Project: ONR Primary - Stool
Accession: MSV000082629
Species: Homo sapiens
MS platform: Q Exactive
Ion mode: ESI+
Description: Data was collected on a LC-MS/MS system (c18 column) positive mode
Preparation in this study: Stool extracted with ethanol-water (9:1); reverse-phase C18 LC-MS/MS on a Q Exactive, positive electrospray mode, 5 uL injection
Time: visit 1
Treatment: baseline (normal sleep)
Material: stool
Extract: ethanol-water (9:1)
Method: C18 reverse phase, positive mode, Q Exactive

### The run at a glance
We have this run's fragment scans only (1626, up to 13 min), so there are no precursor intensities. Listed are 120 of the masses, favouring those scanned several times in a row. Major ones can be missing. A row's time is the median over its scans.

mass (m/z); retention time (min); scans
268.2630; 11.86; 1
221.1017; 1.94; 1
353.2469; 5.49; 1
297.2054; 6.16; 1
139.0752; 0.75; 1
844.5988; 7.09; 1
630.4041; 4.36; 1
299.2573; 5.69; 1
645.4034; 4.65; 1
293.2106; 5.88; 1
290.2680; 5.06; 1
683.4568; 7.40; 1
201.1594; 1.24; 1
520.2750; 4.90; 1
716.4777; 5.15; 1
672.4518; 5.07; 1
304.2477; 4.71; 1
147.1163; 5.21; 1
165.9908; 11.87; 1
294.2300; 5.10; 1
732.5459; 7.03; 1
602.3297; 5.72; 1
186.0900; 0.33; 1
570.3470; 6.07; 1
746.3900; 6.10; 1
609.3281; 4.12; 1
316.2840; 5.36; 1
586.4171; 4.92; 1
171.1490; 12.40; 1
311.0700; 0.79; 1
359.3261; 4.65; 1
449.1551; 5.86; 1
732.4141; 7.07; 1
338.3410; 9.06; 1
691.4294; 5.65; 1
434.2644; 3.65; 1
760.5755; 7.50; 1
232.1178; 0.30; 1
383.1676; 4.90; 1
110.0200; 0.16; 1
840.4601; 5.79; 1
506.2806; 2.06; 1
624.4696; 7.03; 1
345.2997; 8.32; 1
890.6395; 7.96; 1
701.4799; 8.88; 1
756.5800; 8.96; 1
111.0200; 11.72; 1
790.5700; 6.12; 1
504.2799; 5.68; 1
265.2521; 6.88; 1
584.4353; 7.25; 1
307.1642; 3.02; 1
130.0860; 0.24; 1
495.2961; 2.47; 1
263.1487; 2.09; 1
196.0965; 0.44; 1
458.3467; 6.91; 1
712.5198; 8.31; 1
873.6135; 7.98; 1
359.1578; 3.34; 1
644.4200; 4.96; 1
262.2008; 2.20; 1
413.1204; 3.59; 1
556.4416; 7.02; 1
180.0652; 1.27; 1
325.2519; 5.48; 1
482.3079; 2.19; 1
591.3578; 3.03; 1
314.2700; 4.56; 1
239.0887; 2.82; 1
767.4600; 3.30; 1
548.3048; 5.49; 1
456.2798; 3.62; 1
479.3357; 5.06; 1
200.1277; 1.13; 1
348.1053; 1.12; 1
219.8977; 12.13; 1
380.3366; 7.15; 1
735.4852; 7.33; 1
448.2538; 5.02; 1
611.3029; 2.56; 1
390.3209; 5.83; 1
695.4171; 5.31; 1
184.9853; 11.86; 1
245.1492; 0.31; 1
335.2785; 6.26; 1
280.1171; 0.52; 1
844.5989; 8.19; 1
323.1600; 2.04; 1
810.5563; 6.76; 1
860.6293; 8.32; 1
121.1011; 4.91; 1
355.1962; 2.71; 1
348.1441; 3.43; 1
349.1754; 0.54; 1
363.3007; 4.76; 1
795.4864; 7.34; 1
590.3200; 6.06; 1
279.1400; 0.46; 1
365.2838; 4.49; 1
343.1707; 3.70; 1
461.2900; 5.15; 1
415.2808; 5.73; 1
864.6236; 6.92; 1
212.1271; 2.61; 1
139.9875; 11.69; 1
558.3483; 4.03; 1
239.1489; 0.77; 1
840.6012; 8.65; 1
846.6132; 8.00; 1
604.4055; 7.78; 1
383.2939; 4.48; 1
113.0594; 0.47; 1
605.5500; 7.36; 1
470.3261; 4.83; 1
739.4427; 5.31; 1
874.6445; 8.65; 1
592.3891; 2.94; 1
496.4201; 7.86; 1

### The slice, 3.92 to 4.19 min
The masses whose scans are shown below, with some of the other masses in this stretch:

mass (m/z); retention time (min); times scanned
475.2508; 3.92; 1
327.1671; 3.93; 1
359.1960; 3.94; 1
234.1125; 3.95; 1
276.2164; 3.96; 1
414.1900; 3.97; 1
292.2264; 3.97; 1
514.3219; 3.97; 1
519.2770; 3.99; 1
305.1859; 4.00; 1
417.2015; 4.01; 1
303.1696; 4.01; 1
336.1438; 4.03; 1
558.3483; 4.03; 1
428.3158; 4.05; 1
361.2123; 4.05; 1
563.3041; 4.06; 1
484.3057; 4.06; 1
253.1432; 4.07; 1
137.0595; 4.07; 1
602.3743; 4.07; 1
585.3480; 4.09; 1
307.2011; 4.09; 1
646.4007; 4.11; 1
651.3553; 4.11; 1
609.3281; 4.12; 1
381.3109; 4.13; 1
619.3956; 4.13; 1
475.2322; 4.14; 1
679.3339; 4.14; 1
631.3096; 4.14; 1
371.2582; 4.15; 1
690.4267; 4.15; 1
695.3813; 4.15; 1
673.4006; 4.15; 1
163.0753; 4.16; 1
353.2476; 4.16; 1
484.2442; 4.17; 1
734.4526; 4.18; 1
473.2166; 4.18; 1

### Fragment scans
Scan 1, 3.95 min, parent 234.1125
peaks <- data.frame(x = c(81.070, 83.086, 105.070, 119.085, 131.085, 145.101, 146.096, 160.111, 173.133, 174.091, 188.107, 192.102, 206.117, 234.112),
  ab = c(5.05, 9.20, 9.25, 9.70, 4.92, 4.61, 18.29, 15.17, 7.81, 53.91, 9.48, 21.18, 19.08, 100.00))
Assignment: Tentative composition C13H16NO3+. (p = 0.83).
Annotated peaks: m/z 234.112 C13H16NO3+ (precursor); m/z 206.117 C12H16NO2+ (CO lost); m/z 192.102 C11H14NO2+ (C2H2O lost); m/z 188.107 C12H14NO+ (CH2O2 lost); m/z 174.091 C11H12NO+ (C2H4O2 lost); m/z 146.096 C10H12N+ (C3H4O3 lost); m/z 145.101 C11H13+ (C2H3NO3 lost); m/z 131.085 C10H11+ (C3H5NO3 lost); m/z 119.085 C9H11+ (C4H5NO3 lost); m/z 105.070 C8H9+ (C5H7NO3 lost); m/z 83.086 C6H11+ (C7H5NO3 lost); m/z 81.070 C6H9+ (C7H7NO3 lost)

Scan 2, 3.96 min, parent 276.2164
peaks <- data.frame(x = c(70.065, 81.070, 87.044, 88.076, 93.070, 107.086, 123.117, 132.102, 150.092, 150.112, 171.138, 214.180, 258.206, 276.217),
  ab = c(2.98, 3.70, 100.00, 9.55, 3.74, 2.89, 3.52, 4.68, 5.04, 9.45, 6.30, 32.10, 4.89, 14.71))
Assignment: The ion is C14H30NO4+. (p = 0.99).
Annotated peaks: m/z 276.217 C14H30NO4+ (precursor); m/z 258.206 C14H28NO3+ (H2O lost); m/z 214.180 C12H24NO2+ (C2H6O2 lost); m/z 171.138 C10H19O2+ (C4H11NO2 lost); m/z 150.112 C6H16NO3+ (C8H14O lost); m/z 150.092 C9H12NO+; m/z 132.102 C6H14NO2+ (C8H16O2 lost); m/z 88.076 C4H10NO+ (C10H20O3 lost); m/z 87.044 C4H7O2+ (C10H23NO2 lost)

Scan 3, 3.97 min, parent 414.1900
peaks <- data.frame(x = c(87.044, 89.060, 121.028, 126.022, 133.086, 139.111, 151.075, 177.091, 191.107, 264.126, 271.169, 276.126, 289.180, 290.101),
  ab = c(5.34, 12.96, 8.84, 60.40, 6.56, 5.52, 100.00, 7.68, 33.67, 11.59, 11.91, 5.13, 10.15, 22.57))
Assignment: Small ions: 151.075 C9H11O2+, 139.111 C9H15O+, 89.060 C4H9O2+, 87.044 C4H7O2+. Formula: undetermined. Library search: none.

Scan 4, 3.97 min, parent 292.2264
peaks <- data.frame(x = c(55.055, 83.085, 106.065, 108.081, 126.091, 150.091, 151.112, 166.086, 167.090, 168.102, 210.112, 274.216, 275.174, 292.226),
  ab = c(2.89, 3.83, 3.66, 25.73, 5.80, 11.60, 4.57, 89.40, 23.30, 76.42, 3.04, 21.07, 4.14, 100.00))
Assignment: The ion is C18H30NO2+. (p = 0.99).
Annotated peaks: m/z 292.226 C18H30NO2+ (precursor); m/z 274.216 C18H28NO+ (H2O lost); m/z 168.102 C9H14NO2+ (C9H16 lost); m/z 166.086 C9H12NO2+ (C9H18 lost); m/z 151.112 C10H15O+ (C8H15NO lost); m/z 150.091 C9H12NO+ (C9H18O lost); m/z 126.091 C7H12NO+ (C11H18O lost); m/z 108.081 C7H10N+ (C11H20O2 lost); m/z 106.065 C7H8N+ (C11H22O2 lost); m/z 83.085 C6H11+

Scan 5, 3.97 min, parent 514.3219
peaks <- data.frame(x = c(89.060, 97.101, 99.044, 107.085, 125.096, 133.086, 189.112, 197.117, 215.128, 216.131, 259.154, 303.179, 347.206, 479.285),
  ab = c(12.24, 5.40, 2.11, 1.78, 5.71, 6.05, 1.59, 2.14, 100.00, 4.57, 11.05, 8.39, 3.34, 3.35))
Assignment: Ion C23H48NO11+, likely [M+NH4]+ of C23H44O11; structure open. (p = 0.87).
Annotated peaks: m/z 259.154 C13H23O5+; m/z 215.128 C11H19O4+; m/z 125.096 C8H13O+; m/z 97.101 C7H13+; m/z 89.060 C4H9O2+
Possible structures for C23H44O11 [M+NH4]+ (probability): O=C(O)CCCCCCCC(=O)OCCOCCOCCOCCOCCOCCOCCO (in silico) (0.15); O=C(CCCCCCCC(=O)OCCOCCOCCOCCO)OCCOCCOCCO (in silico) (0.07); other (0.78)

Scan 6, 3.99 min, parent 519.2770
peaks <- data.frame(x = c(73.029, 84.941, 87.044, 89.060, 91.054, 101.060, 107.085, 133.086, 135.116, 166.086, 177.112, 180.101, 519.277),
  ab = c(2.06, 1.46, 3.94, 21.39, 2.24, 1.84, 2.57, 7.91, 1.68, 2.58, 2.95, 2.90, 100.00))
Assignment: Comes out with scan 5, and the two masses fit one molecule, C23H44O11, as [M+NH4]+ there and [M+Na]+ here. The ion is then C23H44NaO11+.
Annotated peaks: m/z 519.277 C23H44NaO11+ (precursor); m/z 177.112 C8H17O4+; m/z 135.116 C10H15+; m/z 107.085 C8H11+; m/z 101.060 C5H9O2+; m/z 91.054 C7H7+; m/z 89.060 C4H9O2+; m/z 87.044 C4H7O2+; m/z 73.029 C3H5O2+

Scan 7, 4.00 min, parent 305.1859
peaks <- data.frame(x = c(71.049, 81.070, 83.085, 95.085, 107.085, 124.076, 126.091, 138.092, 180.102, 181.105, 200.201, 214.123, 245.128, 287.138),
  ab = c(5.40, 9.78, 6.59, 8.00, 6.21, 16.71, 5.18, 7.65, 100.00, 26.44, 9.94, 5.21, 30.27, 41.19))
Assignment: Tentative composition C17H25N2O3+. The call may need more than this one scan. (p = 0.60).
Annotated peaks: m/z 245.128 C14H17N2O2+ (C3H8O lost); m/z 214.123 C14H16NO+ (C3H9NO2 lost); m/z 180.102 C10H14NO2+ (C7H11NO lost); m/z 138.092 C8H12NO+ (C9H13NO2 lost); m/z 126.091 C7H12NO+ (C10H13NO2 lost); m/z 124.076 C7H10NO+ (C10H15NO2 lost); m/z 107.085 C8H11+ (C9H14N2O3 lost); m/z 95.085 C7H11+; m/z 83.085 C6H11+; m/z 81.070 C6H9+; m/z 71.049 C4H7O+
Possible structures for C17H24N2O3 [M+H]+ (probability): CC(NC(Cc1ccccc1)C(=O)O)C(=O)NC1CCCC1 (in silico) (0.10); other (0.90)

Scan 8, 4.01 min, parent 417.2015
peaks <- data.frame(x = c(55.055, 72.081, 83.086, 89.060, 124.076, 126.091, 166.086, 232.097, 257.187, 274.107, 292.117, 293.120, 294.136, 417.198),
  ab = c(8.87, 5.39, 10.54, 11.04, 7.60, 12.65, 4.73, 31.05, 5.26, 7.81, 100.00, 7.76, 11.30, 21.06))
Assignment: Tentative formulas, best first: C22H29N2O6+, score 0.75. Top candidate: [M+H]+ of C22H28N2O6. If C22H29N2O6+: assigned ions: 292.117 C15H18NO5+, 274.107 C15H16NO4+, 232.097 C13H14NO3+, 166.086 C9H12NO2+, 126.091 C7H12NO+, 124.076 C7H10NO+, 83.086 C6H11+, 72.081 C4H10N+, 55.055 C4H7+. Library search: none.

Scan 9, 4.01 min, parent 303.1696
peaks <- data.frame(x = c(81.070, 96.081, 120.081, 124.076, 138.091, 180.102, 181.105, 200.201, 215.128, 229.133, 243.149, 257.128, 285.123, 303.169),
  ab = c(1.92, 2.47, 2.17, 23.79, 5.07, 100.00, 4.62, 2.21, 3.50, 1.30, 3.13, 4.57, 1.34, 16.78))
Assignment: Tentative composition C17H23N2O3+. (p = 0.53).
Annotated peaks: m/z 303.169 C17H23N2O3+ (precursor); m/z 257.128 C15H17N2O2+ (C2H6O lost); m/z 180.102 C10H14NO2+ (C7H9NO lost); m/z 138.091 C8H12NO+ (C9H11NO2 lost); m/z 124.076 C7H10NO+ (C10H13NO2 lost)

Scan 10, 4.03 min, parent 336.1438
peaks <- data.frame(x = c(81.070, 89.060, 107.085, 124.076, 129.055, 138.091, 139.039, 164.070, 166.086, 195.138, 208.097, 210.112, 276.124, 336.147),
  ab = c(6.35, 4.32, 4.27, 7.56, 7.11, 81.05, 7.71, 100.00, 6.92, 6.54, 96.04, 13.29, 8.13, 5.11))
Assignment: The ion is C17H22NO6+. (p = 0.94).
Annotated peaks: m/z 336.147 C17H22NO6+ (precursor); m/z 276.124 C15H18NO4+ (C2H4O2 lost); m/z 210.112 C11H16NO3+ (C6H6O3 lost); m/z 208.097 C11H14NO3+ (C6H8O3 lost); m/z 195.138 C12H19O2+ (C5H3NO4 lost); m/z 166.086 C9H12NO2+ (C8H10O4 lost); m/z 164.070 C9H10NO2+ (C8H12O4 lost); m/z 139.039 C7H7O3+ (C10H15NO3 lost); m/z 138.091 C8H12NO+ (C9H10O5 lost); m/z 129.055 C6H9O3+; m/z 124.076 C7H10NO+; m/z 107.085 C8H11+; m/z 89.060 C4H9O2+; m/z 81.070 C6H9+

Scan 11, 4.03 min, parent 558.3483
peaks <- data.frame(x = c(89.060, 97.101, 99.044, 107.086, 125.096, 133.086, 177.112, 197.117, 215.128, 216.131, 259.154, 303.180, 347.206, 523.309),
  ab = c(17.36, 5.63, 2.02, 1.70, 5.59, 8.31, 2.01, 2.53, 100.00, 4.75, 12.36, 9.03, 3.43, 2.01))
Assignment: Ion C25H52NO12+, likely [M+NH4]+ of C25H48O12; structure open. (p = 1.00).
Annotated peaks: m/z 303.180 C15H27O6+; m/z 259.154 C13H23O5+; m/z 215.128 C11H19O4+; m/z 125.096 C8H13O+; m/z 97.101 C7H13+; m/z 89.060 C4H9O2+
Possible structures for C25H48O12 [M+NH4]+ (probability): O=C(O)CCCCCCCC(=O)OCCOCCOCCOCCOCCOCCOCCOCCO (in silico) (0.13); O=C(CCCCCCCC(=O)OCCOCCOCCOCCO)OCCOCCOCCOCCO (in silico) (0.09); other (0.78)

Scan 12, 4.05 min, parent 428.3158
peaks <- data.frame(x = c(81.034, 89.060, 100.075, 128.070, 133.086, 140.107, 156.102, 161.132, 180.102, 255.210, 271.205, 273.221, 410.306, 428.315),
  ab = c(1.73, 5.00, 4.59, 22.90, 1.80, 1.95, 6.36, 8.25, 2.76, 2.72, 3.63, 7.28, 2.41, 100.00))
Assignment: The ion is C27H42NO3+. (p = 1.00).
Annotated peaks: m/z 428.315 C27H42NO3+ (precursor); m/z 410.306 C27H40NO2+ (H2O lost); m/z 273.221 C19H29O+ (C8H13NO2 lost); m/z 271.205 C19H27O+ (C8H15NO2 lost); m/z 255.210 C19H27+ (C8H15NO3 lost); m/z 180.102 C10H14NO2+; m/z 161.132 C12H17+; m/z 156.102 C8H14NO2+; m/z 140.107 C8H14NO+; m/z 128.070 C6H10NO2+; m/z 100.075 C5H10NO+; m/z 81.034 C5H5O+

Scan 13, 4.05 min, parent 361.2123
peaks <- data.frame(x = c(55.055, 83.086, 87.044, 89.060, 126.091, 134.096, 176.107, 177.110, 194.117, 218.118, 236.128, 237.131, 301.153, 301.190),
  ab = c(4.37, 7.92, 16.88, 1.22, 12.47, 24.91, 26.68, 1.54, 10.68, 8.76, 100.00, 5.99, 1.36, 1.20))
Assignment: Small ions: 134.096 C9H12N+, 126.091 C7H12NO+, 87.044 C4H7O2+, 83.086 C6H11+. Tentative formulas, best first: C20H29N2O4+, score 0.38. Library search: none.

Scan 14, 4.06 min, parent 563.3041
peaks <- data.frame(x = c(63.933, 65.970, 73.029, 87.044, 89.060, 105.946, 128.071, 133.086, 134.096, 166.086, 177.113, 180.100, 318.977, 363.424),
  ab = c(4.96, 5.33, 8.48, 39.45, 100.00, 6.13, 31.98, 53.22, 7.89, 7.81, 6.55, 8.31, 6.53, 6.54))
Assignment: Appears at about the same time as scan 11, and the two masses fit one molecule, C25H48O12, as [M+NH4]+ there and [M+Na]+ here. The ion is then C25H48NaO12+.
Annotated peaks: m/z 177.113 C8H17O4+; m/z 89.060 C4H9O2+; m/z 87.044 C4H7O2+; m/z 73.029 C3H5O2+

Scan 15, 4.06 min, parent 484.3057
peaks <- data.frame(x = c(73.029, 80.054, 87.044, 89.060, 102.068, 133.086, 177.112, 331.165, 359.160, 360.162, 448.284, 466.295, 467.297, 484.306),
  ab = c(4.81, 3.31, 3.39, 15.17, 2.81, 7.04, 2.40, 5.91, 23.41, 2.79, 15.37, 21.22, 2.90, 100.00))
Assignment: Precursor loses H2O to 466.295, 2 H2O to 448.284. Small ions: 89.060 C4H9O2+, 87.044 C4H7O2+, 73.029 C3H5O2+. Formula: undetermined. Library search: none.

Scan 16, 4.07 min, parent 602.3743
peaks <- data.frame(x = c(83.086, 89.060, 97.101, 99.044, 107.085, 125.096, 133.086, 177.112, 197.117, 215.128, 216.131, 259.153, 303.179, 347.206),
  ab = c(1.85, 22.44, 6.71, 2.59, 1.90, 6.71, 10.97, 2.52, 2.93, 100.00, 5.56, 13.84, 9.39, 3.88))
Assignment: Ion C27H56NO13+, likely [M+NH4]+ of C27H52O13; structure open. (p = 0.98).
Annotated peaks: m/z 303.179 C15H27O6+; m/z 259.153 C13H23O5+; m/z 215.128 C11H19O4+; m/z 125.096 C8H13O+; m/z 97.101 C7H13+; m/z 89.060 C4H9O2+
Possible structures for C27H52O13 [M+NH4]+ (probability): O=C(O)CCCCCCCC(=O)OCCOCCOCCOCCOCCOCCOCCOCCOCCO (in silico) (0.15); O=C(CCCCCCCC(=O)OCCOCCOCCOCCOCCO)OCCOCCOCCOCCO (in silico) (0.07); other (0.78)

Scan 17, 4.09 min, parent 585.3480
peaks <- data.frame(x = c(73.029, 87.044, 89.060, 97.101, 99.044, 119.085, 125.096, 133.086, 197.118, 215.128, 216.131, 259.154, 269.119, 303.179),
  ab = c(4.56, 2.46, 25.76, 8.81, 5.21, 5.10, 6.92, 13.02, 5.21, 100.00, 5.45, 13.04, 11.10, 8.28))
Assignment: Elutes with scan 16, and together they fit one molecule, C27H52O13, as [M+NH4]+ there and [M+H]+ here. The ion is then C27H53O13+.
Annotated peaks: m/z 303.179 C15H27O6+; m/z 259.154 C13H23O5+; m/z 215.128 C11H19O4+; m/z 197.118 C11H17O3+; m/z 125.096 C8H13O+; m/z 119.085 C9H11+; m/z 99.044 C5H7O2+; m/z 97.101 C7H13+; m/z 89.060 C4H9O2+; m/z 73.029 C3H5O2+

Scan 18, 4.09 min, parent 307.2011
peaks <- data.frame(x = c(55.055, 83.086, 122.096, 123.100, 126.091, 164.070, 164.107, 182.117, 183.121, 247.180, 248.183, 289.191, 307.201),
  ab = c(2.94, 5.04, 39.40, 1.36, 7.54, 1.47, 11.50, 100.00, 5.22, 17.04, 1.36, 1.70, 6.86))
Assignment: Tentative composition C17H27N2O3+. (p = 0.51).
Annotated peaks: m/z 307.201 C17H27N2O3+ (precursor); m/z 247.180 C15H23N2O+ (C2H4O2 lost); m/z 182.117 C10H16NO2+ (C7H11NO lost); m/z 164.107 C10H14NO+ (C7H13NO2 lost); m/z 126.091 C7H12NO+ (C10H15NO2 lost); m/z 122.096 C8H12N+ (C9H15NO3 lost); m/z 83.086 C6H11+

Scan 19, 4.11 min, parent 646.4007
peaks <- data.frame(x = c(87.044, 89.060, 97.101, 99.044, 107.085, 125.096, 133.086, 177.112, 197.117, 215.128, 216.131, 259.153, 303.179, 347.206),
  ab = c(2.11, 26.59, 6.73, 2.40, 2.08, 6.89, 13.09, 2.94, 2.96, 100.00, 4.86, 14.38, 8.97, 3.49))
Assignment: Ion C29H60NO14+, likely [M+NH4]+ of C29H56O14; structure open. (p = 0.99).
Annotated peaks: m/z 303.179 C15H27O6+; m/z 259.153 C13H23O5+; m/z 215.128 C11H19O4+; m/z 125.096 C8H13O+; m/z 97.101 C7H13+; m/z 89.060 C4H9O2+
Possible structures for C29H56O14 [M+NH4]+ (probability): O=C(O)CCCCCCCC(=O)OCCOCCOCCOCCOCCOCCOCCOCCOCCOCCO (in silico) (0.16); other (0.84)

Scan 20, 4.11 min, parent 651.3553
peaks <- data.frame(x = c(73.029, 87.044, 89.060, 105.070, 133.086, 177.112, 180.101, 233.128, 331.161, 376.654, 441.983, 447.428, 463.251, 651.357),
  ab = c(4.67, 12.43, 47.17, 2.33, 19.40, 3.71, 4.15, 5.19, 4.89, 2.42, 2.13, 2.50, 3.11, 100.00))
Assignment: Appears at about the same time as scan 19, and the two masses fit one molecule, C29H56O14, as [M+NH4]+ there and [M+Na]+ here. So this ion is probably C29H56NaO14+.
Annotated peaks: m/z 651.357 C29H56NaO14+ (precursor); m/z 463.251 C20H40NaO10+ (C9H16O4 lost); m/z 177.112 C8H17O4+; m/z 105.070 C8H9+; m/z 89.060 C4H9O2+; m/z 87.044 C4H7O2+; m/z 73.029 C3H5O2+

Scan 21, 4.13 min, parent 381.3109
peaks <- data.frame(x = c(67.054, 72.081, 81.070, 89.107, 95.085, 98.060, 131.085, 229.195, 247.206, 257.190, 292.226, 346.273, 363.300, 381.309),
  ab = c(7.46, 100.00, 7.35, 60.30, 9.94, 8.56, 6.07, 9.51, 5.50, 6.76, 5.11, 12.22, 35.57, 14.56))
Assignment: Ion C22H41N2O3+, likely [M+H]+ of C22H40N2O3; structure open. (p = 0.81).
Annotated peaks: m/z 381.309 C22H41N2O3+ (precursor); m/z 363.300 C22H39N2O2+ (H2O lost); m/z 346.273 C22H36NO2+ (H2O + NH3 lost); m/z 292.226 C18H30NO2+ (C4H11NO lost); m/z 247.206 C17H27O+ (C5H14N2O2 lost); m/z 131.085 C10H11+; m/z 98.060 C5H8NO+; m/z 95.085 C7H11+; m/z 89.107 C4H13N2+; m/z 81.070 C6H9+; m/z 72.081 C4H10N+; m/z 67.054 C5H7+
Possible structures for C22H40N2O3 [M+H]+ (probability): CCCCCC(O)C=CC1CCC(=O)C1CCCCC(=O)NCCCCN (in silico) (0.11); other (0.89)

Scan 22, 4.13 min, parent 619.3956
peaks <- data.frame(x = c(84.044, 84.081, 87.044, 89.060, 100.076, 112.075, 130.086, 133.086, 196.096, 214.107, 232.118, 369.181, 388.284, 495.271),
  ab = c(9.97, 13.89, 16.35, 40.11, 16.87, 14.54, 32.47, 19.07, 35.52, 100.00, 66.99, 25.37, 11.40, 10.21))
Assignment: Small ions: 130.086 C6H12NO2+, 112.075 C6H10NO+, 100.076 C5H10NO+, 89.060 C4H9O2+, 87.044 C4H7O2+, 84.081 C5H10N+, 84.044 C4H6NO+. Tentative formulas, best first: C34H55N2O8+, score 0.15. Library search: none.

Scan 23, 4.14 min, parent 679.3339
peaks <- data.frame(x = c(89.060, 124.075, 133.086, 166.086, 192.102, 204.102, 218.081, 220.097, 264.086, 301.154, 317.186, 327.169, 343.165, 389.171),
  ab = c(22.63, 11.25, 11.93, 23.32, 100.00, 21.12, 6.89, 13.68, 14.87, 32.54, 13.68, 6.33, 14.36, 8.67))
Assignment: Small ions: 124.075 C7H10NO+, 89.060 C4H9O2+. Formula: undetermined. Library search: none.

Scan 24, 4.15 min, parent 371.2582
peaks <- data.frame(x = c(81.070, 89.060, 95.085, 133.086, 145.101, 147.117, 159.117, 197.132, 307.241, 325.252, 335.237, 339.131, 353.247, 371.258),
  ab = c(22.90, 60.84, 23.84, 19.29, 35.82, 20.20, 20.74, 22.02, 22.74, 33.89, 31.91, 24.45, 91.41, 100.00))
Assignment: The ion is C24H35O3+. (p = 1.00).
Annotated peaks: m/z 371.258 C24H35O3+ (precursor); m/z 353.247 C24H33O2+ (H2O lost); m/z 335.237 C24H31O+ (2 H2O lost); m/z 325.252 C23H33O+ (CH2O2 lost); m/z 307.241 C23H31+ (CH2O2 + H2O lost); m/z 197.132 C15H17+ (C9H18O3 lost); m/z 159.117 C12H15+; m/z 147.117 C11H15+; m/z 145.101 C11H13+; m/z 95.085 C7H11+; m/z 81.070 C6H9+
Possible structures for C24H36O4 [M+H-H2O]+ (probability): 3,12-Diketocholanic acid, CC(CCC(=O)O)C1CCC2C3CCC4CC(=O)CCC4(C)C3CC(=O)C12C (0.26); other (0.74)

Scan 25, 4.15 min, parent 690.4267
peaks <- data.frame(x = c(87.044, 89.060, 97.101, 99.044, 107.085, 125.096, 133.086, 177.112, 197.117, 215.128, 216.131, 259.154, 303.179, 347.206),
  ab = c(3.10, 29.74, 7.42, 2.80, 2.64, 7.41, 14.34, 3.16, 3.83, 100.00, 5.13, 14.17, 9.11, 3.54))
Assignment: Ion C31H64NO15+, likely [M+NH4]+ of C31H60O15; structure open. (p = 0.97).
Annotated peaks: m/z 303.179 C15H27O6+; m/z 259.154 C13H23O5+; m/z 215.128 C11H19O4+; m/z 125.096 C8H13O+; m/z 97.101 C7H13+; m/z 89.060 C4H9O2+
Possible structures for C31H60O15 [M+NH4]+ (probability): O=C(O)CCCCCCCC(=O)OCCOCCOCCOCCOCCOCCOCCOCCOCCOCCOCCO (in silico) (0.20); other (0.80)

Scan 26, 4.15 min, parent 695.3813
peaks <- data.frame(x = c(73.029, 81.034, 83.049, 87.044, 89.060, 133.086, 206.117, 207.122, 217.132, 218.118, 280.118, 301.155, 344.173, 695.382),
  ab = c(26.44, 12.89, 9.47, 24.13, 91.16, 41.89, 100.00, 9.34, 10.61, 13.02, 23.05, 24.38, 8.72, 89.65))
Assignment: Elutes with scan 25, and the two masses fit one molecule, C31H60O15, as [M+NH4]+ there and [M+Na]+ here. So this ion is probably C31H60NaO15+.
Annotated peaks: m/z 695.382 C31H60NaO15+ (precursor); m/z 89.060 C4H9O2+; m/z 87.044 C4H7O2+; m/z 83.049 C5H7O+; m/z 81.034 C5H5O+; m/z 73.029 C3H5O2+

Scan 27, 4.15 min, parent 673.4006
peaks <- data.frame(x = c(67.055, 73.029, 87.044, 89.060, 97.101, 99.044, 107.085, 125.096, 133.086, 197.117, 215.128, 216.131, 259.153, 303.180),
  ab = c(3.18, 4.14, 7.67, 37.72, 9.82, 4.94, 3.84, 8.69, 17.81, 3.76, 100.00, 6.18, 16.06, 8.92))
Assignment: Elutes with scan 25, and together they fit one molecule, C31H60O15, as [M+NH4]+ there and [M+H]+ here. That would make the ion C31H61O15+.
Annotated peaks: m/z 303.180 C15H27O6+; m/z 259.153 C13H23O5+; m/z 215.128 C11H19O4+; m/z 125.096 C8H13O+; m/z 99.044 C5H7O2+; m/z 97.101 C7H13+; m/z 89.060 C4H9O2+; m/z 87.044 C4H7O2+; m/z 73.029 C3H5O2+

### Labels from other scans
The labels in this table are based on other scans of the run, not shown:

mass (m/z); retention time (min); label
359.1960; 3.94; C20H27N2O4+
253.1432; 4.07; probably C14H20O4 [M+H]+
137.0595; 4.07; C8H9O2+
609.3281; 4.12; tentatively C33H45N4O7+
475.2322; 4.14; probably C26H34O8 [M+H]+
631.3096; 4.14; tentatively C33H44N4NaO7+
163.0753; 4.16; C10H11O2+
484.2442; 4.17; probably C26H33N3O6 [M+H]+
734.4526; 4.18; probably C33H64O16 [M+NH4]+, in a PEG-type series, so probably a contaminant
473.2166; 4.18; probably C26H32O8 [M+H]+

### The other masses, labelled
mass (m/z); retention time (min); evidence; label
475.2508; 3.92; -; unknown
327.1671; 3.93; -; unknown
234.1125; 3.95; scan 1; tentatively C13H16NO3+
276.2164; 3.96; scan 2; C14H30NO4+
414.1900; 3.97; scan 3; unknown
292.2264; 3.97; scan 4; C18H30NO2+
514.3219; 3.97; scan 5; probably C23H44O11 [M+NH4]+, in a PEG-type series, so probably a contaminant
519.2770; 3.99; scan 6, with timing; probably [M+Na]+ of the molecule that gives 514.3219 (C23H44O11), in a PEG-type series, so probably a contaminant
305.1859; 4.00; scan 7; tentatively C17H25N2O3+
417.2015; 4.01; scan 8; unknown
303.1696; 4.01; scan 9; tentatively C17H23N2O3+
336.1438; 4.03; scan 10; C17H22NO6+
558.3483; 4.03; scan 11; probably C25H48O12 [M+NH4]+, in a PEG-type series, so probably a contaminant
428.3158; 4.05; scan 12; C27H42NO3+
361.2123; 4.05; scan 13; unknown
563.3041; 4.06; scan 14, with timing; probably [M+Na]+ of the molecule that gives 558.3483 (C25H48O12), in a PEG-type series, so probably a contaminant
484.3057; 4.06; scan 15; unknown
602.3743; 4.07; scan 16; probably C27H52O13 [M+NH4]+, in a PEG-type series, so probably a contaminant
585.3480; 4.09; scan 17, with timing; probably [M+H]+ of the molecule that gives 602.3743 (C27H52O13), in a PEG-type series, so probably a contaminant
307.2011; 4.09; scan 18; tentatively C17H27N2O3+
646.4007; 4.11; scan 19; probably C29H56O14 [M+NH4]+, in a PEG-type series, so probably a contaminant
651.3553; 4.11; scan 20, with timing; probably [M+Na]+ of the molecule that gives 646.4007 (C29H56O14), in a PEG-type series, so probably a contaminant
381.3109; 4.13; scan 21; probably C22H40N2O3 [M+H]+
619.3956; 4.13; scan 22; unknown
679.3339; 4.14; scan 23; unknown
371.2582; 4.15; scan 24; C24H35O3+
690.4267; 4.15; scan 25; probably C31H60O15 [M+NH4]+, in a PEG-type series, so probably a contaminant
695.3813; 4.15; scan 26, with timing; probably [M+Na]+ of the molecule that gives 690.4267 (C31H60O15), in a PEG-type series, so probably a contaminant
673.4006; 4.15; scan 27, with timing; probably [M+H]+ of the molecule that gives 690.4267 (C31H60O15), in a PEG-type series, so probably a contaminant
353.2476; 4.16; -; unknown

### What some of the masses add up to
- At 3.97 min, 2 masses probably come from one molecule, C23H44O11, in a PEG-type series, so probably a contaminant: 514.3219 [M+NH4]+ and 519.2770 [M+Na]+.
- At 4.03 min, 2 masses probably come from one molecule, C25H48O12, in a PEG-type series, so probably a contaminant: 558.3483 [M+NH4]+ and 563.3041 [M+Na]+.
- At 4.07 min, 2 masses probably come from one molecule, C27H52O13, in a PEG-type series, so probably a contaminant: 602.3743 [M+NH4]+ and 585.3480 [M+H]+.
- At 4.11 min, 2 masses probably come from one molecule, C29H56O14, in a PEG-type series, so probably a contaminant: 646.4007 [M+NH4]+ and 651.3553 [M+Na]+.
- At 4.15 min, 3 masses probably come from one molecule, C31H60O15, in a PEG-type series, so probably a contaminant: 690.4267 [M+NH4]+, 673.4006 [M+H]+ and 695.3813 [M+Na]+.